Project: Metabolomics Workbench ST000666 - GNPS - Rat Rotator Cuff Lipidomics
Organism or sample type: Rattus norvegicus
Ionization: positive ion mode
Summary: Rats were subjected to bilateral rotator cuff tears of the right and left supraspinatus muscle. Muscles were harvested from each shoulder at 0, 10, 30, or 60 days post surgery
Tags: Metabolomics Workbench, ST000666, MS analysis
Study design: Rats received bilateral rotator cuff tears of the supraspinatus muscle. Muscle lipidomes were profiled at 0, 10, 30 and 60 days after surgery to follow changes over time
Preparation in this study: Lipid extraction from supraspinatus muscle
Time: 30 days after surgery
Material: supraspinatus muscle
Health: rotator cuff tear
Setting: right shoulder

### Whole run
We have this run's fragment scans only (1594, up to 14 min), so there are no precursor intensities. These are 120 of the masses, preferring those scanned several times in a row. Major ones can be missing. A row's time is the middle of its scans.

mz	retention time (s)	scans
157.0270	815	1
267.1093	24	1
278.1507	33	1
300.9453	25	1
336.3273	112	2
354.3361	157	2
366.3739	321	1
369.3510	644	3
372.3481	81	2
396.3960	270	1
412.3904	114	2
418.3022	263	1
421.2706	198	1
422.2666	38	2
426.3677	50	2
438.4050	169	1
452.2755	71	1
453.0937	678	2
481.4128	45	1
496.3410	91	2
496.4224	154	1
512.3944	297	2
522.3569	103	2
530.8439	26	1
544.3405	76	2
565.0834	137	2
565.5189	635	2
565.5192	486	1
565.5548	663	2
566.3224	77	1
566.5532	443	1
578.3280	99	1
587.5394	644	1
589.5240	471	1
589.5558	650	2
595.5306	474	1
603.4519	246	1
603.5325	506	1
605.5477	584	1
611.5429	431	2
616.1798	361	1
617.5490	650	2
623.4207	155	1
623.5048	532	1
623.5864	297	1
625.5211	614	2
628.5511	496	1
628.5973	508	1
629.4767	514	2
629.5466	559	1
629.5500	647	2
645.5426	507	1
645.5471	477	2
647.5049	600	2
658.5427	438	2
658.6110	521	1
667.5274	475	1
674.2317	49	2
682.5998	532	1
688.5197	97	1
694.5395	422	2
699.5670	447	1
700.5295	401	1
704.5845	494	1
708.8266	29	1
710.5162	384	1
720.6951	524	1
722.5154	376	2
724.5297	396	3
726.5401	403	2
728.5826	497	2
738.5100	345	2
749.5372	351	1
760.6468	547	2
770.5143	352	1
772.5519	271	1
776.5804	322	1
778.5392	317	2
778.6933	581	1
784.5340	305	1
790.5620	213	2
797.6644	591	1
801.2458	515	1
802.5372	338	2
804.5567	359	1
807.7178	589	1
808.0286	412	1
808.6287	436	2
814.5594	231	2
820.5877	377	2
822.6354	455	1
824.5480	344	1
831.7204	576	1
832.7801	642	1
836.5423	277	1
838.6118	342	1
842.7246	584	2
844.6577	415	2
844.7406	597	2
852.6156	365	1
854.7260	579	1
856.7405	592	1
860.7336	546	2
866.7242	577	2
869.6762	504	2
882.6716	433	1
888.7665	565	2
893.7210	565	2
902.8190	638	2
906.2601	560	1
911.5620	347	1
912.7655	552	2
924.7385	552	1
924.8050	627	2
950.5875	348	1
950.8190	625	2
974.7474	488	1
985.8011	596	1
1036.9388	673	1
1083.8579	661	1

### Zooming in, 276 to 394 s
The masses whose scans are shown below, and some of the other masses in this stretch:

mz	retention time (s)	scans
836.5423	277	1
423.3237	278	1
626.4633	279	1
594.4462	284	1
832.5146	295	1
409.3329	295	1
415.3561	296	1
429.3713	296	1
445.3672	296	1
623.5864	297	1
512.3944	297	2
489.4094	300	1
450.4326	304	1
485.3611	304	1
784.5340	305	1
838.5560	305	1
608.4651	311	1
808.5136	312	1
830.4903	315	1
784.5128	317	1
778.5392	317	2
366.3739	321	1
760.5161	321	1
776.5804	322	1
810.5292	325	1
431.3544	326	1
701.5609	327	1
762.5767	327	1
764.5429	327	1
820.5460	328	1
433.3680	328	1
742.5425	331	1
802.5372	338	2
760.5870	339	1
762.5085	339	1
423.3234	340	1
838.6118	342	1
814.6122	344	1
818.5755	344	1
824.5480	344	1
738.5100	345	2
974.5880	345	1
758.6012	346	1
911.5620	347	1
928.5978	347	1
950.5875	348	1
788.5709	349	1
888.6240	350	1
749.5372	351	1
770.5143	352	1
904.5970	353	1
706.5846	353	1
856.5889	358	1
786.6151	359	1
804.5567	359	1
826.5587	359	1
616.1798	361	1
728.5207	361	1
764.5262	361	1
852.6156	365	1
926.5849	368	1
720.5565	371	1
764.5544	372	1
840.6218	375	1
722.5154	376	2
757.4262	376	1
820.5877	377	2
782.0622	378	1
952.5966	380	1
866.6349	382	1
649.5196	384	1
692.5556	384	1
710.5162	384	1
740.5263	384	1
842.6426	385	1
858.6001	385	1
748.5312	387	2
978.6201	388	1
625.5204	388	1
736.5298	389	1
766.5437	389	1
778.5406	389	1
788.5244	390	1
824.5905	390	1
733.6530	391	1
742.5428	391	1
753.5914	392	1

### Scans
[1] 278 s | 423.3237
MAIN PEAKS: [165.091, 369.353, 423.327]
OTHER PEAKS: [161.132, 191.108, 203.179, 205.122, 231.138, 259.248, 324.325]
Best ion formula, uncertain: C29H43O2+. A better scan would help confirm this. Some main peaks are unassigned, so the spectrum may be mixed.

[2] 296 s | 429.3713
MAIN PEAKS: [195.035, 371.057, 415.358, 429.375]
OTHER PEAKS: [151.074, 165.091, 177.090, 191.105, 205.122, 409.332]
Best ion formula, uncertain: C29H49O2+. May be an in-source fragment.
Annotated peaks:
- 165.091: C10H13O2+
- 177.090: C11H13O2+
- 205.122: C13H17O2+
- 415.358: C28H47O2+ loss of CH2
- 429.375: C29H49O2+ (precursor)

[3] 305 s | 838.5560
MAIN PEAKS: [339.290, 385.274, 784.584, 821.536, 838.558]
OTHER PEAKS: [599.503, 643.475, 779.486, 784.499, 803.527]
Best ion formula, uncertain: C46H81NO10P+.
Annotated peaks:
- 339.290: C21H39O3+
- 385.274: C25H37O3+
- 599.503: C39H67O4+
- 779.486: C43H72O10P+ loss of C3H9N
- 803.527: C46H76O9P+ loss of H2O + NH3
- 821.536: C46H78O10P+ loss of NH3
- 838.558: C46H81NO10P+ (precursor)

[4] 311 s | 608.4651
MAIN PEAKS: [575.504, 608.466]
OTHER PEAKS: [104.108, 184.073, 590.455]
lysophosphatidylcholine; LPC 24:0; C32H66NO7P; [M+H]+.
Annotated peaks:
- 184.073: C5H15NO4P+
- 590.455: C32H65NO6P+ loss of H2O
- 608.466: C32H67NO7P+ (precursor)

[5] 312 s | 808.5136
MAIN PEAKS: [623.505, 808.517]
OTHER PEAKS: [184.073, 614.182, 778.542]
Fragments are those of a phosphatidylserine. Mass fits PS 38:6, C44H74NO10P, as [M+H]+.

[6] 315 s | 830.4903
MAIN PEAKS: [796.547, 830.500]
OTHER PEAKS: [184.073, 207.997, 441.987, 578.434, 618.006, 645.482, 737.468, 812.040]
Comes out with scan 5, and together they fit one molecule, C44H74NO10P, as [M+H]+ there and [M+Na]+ here. The ion is then C44H74NNaO10P+.

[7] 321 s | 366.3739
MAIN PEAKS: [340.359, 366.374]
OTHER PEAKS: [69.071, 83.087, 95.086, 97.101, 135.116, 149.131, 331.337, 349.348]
Ion formula C24H48NO+; adduct and structure open.
Annotated peaks:
- 331.337: C24H43+ loss of H2O + NH3
- 340.359: C22H46NO+ loss of C2H2
- 349.348: C24H45O+ loss of NH3
- 366.374: C24H48NO+ (precursor)

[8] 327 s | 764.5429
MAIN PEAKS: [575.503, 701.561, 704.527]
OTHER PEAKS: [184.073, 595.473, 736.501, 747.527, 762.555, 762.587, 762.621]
Ion formula C40H79NO10P+; adduct and structure open. Likely class: Glycerophospholipids.
Annotated peaks:
- 184.073: C5H15NO4P+
- 575.503: C37H67O4+
- 704.527: C38H75NO8P+ loss of C2H4O2

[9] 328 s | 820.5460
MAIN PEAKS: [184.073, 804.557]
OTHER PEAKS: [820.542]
Best ion formula, uncertain: C46H79NO9P+. A better scan would help confirm this.

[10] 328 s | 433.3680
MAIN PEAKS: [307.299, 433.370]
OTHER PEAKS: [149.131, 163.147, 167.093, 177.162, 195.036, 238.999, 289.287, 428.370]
Best ion formula, uncertain: C28H49O3+.

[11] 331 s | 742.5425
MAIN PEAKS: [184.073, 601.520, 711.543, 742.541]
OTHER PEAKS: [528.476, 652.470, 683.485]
Ion formula C41H77NO8P+; adduct and structure open. Likely class: Glycerophospholipids.
Annotated peaks:
- 184.073: C5H15NO4P+
- 528.476: C35H62NO2+
- 601.520: C39H69O4+
- 652.470: C37H67NO6P+ loss of C4H10O2
- 742.541: C41H77NO8P+ (precursor)

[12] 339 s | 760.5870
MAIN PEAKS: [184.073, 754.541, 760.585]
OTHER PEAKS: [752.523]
Ion formula C42H83NO8P+; adduct and structure open. Some main peaks are unassigned, so the spectrum may be mixed.

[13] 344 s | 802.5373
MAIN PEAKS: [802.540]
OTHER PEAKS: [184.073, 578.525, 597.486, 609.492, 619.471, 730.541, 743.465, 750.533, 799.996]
Best ion formula, uncertain: C44H78NNaO8P+. Likely class: Glycerophospholipids.
Annotated peaks:
- 730.541: C40H77NO8P+ loss of C4HNa
- 743.465: C41H69NaO8P+ loss of C3H9N
- 802.540: C44H78NNaO8P+ (precursor)

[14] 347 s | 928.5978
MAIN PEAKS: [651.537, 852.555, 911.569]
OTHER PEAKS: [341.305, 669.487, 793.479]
Lipid: PI 40:6 (C49H83O13P, [M+NH4]+).
Annotated peaks:
- 669.487: C38H70O7P+
- 852.555: C47H81O11P+•
- 911.569: C49H84O13P+ loss of NH3

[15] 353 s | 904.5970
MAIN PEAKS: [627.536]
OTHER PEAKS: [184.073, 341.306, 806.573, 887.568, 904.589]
Lipid: PI 38:4 (C47H83O13P, [M+NH4]+). Sum composition; the individual chains are not resolved.
Annotated peaks:
- 341.306: C21H41O3+
- 627.536: C41H71O4+
- 887.568: C47H84O13P+ loss of NH3
- 904.589: C47H87NO13P+ (precursor)

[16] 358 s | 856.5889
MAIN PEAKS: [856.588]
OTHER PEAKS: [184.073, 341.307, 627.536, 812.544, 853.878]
[M+H]+ of PC 42:9, C50H82NO8P (rule-based lipid annotation).
Annotated peaks:
- 184.073: C5H15NO4P+
- 341.307: C21H41O3+
- 627.536: C41H71O4+
- 856.588: C50H83NO8P+ (precursor)

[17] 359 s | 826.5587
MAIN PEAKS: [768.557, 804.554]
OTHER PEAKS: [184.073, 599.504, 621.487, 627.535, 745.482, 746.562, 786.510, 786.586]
Likely formula C45H80NO10P ([M+H]+, ion C45H81NO10P+). Likely class: Glycerophospholipids.
Annotated peaks:
- 184.073: C5H15NO4P+
- 599.504: C39H67O4+
- 621.487: C34H70O7P+
- 627.535: C41H71O4+
- 745.482: C43H70O8P+
- 768.557: C43H79NO8P+ loss of C2H2O2

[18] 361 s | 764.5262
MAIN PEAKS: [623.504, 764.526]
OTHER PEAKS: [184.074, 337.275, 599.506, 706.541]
Fragments are those of a phosphatidylethanolamine. Mass fits PE 38:6, C43H74NO8P, as [M+H]+.
Annotated peaks:
- 337.275: C21H37O3+
- 623.504: C41H67O4+
- 764.526: C43H75NO8P+ (precursor)

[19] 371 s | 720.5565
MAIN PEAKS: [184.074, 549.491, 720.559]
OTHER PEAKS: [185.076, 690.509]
Fragments are those of a phosphatidylcholine. Mass fits PC 31:0, C39H78NO8P, as [M+H]+.
Annotated peaks:
- 184.074: C5H15NO4P+
- 690.509: C37H73NO8P+ loss of C2H6
- 720.559: C39H79NO8P+ (precursor)

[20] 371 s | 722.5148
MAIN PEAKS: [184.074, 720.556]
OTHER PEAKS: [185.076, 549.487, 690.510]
Best ion formula, uncertain: C41H73NO7P+. Some main peaks are unassigned, so the spectrum may be mixed.

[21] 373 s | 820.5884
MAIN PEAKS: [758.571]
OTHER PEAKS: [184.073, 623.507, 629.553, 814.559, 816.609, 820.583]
Best ion formula, uncertain: C47H83NO8P+. A better scan would help confirm this.

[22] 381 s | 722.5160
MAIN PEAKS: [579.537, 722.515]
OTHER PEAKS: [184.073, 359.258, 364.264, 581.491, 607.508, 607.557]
Ion formula C41H73NO7P+; adduct and structure open. Likely class: Glycerophospholipids.
Annotated peaks:
- 184.073: C5H15NO4P+
- 359.258: C23H35O3+
- 364.264: C25H34NO+
- 579.537: C37H71O4+
- 722.515: C41H73NO7P+ (precursor)

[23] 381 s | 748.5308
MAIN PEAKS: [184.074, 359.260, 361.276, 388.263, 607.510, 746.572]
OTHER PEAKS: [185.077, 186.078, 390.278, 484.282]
Ion formula C43H75NO7P+; adduct and structure open. Likely class: Glycerophospholipids.
Annotated peaks:
- 184.074: C5H15NO4P+
- 359.260: C23H35O3+
- 361.276: C23H37O3+
- 484.282: C25H43NO6P+
- 607.510: C41H67O3+

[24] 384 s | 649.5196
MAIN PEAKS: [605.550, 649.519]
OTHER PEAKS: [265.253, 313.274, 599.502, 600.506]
Likely inorganic or metal-containing ion.

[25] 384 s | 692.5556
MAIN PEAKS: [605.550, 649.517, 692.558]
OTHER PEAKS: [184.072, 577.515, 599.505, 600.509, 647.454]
Likely inorganic or metal-containing ion.

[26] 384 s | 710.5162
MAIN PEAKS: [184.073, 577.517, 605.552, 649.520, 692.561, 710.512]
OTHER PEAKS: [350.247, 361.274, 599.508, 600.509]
Best ion formula, uncertain: C40H73NO7P+. Likely class: Glycerophospholipids. A better scan would help confirm this.
Annotated peaks:
- 184.073: C5H15NO4P+
- 361.274: C23H37O3+
- 577.517: C37H69O4+
- 605.552: C39H73O4+
- 649.520: C39H72NO4P+•
- 710.512: C40H73NO7P+ (precursor)

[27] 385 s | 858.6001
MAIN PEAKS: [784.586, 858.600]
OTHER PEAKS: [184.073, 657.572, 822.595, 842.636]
Best ion formula, uncertain: C50H85NO8P+. A better scan would help confirm this.

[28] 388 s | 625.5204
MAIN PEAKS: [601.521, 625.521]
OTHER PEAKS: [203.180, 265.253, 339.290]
Best ion formula, uncertain: C41H69O4+.

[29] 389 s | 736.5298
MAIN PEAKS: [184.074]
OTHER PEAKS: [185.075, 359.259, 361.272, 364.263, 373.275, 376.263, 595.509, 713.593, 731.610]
Lipid: PC O-34:6 (C42H74NO7P, [M+H]+).
Annotated peaks:
- 184.074: C5H15NO4P+
- 361.272: C23H37O3+
- 373.275: C24H37O3+
- 595.509: C40H67O3+

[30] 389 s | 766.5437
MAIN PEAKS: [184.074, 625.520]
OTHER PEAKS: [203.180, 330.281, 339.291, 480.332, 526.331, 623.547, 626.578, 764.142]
Ion formula C43H77NO8P+; adduct and structure open. Likely class: Glycerophospholipids.
Annotated peaks:
- 184.074: C5H15NO4P+
- 339.291: C21H39O3+
- 526.331: C28H49NO6P+
- 625.520: C41H69O4+

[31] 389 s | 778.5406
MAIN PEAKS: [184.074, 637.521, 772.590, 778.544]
Ion formula C44H77NO8P+; adduct and structure open. Likely class: Glycerophospholipids.
Annotated peaks:
- 184.074: C5H15NO4P+
- 637.521: C42H69O4+
- 778.544: C44H77NO8P+ (precursor)

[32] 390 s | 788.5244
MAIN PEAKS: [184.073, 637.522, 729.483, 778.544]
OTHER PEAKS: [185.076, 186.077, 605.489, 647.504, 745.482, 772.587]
Ion formula C43H76NNaO8P+; adduct and structure open. Likely class: Glycerophospholipids. Another ion of the same compound would help confirm this.
Annotated peaks:
- 186.077: C8H12NO4+
- 637.522: C42H69O4+
- 745.482: C41H71NaO8P+ loss of C2H5N

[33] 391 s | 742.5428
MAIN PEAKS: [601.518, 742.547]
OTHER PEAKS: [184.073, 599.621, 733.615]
Level 4: C41H77NO8P+.
Annotated peaks:
- 184.073: C5H15NO4P+
- 601.518: C39H69O4+
- 742.547: C41H77NO8P+ (precursor)

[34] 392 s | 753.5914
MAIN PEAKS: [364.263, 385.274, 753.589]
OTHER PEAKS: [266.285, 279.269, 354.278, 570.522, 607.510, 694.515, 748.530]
Tentatively the lipid SM 36:1;O2 (C41H83N2O6P, [M+Na]+).
Annotated peaks:
- 266.285: C18H36N+
- 279.269: C19H35O+
- 694.515: C38H74NNaO6P+ loss of C3H9N
- 753.589: C41H83N2NaO6P+ (precursor)

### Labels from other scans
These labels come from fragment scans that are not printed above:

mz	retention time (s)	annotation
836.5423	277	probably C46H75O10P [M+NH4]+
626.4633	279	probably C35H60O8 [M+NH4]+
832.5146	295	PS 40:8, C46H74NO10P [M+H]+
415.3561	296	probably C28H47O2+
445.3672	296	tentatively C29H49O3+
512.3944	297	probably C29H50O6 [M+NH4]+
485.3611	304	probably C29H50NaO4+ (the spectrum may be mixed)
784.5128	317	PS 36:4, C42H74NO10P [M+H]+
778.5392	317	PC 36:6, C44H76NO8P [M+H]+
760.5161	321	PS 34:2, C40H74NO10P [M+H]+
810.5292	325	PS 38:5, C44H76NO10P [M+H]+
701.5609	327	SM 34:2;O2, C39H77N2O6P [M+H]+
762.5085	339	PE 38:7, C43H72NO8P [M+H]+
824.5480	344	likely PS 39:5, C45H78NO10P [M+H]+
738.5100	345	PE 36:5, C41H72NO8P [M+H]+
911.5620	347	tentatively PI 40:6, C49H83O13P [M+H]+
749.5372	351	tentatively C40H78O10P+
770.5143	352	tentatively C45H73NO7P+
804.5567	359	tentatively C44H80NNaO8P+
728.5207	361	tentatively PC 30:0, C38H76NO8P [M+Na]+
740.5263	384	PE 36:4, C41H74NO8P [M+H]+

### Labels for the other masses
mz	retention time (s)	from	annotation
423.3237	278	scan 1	tentatively C29H43O2+ (the spectrum may be mixed)
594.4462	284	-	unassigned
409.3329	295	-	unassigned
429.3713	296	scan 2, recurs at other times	tentatively C29H49O2+ (perhaps background, or a peak's tail)
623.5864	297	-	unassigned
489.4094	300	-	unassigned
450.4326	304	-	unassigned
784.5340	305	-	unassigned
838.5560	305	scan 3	tentatively C46H81NO10P+
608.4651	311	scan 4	LPC 24:0, C32H66NO7P [M+H]+
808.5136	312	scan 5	PS 38:6, C44H74NO10P [M+H]+
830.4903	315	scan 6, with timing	probably [M+Na]+ of the molecule that gives 808.5136 (PS 38:6)
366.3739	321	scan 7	C24H48NO+
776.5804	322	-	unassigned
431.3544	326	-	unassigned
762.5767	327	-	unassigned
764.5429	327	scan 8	C40H79NO10P+
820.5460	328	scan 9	tentatively C46H79NO9P+
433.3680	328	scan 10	tentatively C28H49O3+
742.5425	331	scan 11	C41H77NO8P+
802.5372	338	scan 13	tentatively C44H78NNaO8P+
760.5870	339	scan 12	probably C42H83NO8P+ (the spectrum may be mixed)
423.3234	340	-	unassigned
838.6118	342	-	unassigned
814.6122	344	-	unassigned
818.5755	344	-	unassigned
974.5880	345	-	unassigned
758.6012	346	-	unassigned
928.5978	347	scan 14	PI 40:6, C49H83O13P [M+NH4]+
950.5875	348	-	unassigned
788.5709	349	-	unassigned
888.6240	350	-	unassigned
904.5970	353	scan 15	PI 38:4, C47H83O13P [M+NH4]+
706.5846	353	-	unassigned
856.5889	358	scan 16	PC 42:9, C50H82NO8P [M+H]+
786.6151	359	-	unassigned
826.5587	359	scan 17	probably C45H80NO10P [M+H]+
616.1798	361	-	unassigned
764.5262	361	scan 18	PE 38:6, C43H74NO8P [M+H]+
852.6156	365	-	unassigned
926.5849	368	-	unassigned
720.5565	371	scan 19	PC 31:0, C39H78NO8P [M+H]+
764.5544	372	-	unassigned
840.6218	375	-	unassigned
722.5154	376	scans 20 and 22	tentatively C41H73NO7P+ (the spectrum may be mixed)
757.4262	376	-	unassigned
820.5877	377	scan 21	tentatively C47H83NO8P+
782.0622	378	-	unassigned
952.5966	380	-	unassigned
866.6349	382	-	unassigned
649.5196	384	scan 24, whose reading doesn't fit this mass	unassigned
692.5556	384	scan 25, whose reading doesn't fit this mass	unassigned
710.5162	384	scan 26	tentatively C40H73NO7P+
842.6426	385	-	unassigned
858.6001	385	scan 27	tentatively C50H85NO8P+
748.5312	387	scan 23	C43H75NO7P+
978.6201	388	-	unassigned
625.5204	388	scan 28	tentatively C41H69O4+
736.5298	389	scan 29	PC O-34:6, C42H74NO7P [M+H]+
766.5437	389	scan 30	C43H77NO8P+
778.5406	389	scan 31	C44H77NO8P+
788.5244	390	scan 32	probably C43H76NNaO8P+
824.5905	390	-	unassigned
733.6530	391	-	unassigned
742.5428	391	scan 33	C41H77NO8P+
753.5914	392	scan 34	tentatively SM 36:1;O2, C41H83N2O6P [M+Na]+

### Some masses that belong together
- At 312 s, 2 masses probably come from one molecule, PS 38:6 (C44H74NO10P): 808.5136 [M+H]+ and 830.4903 [M+Na]+.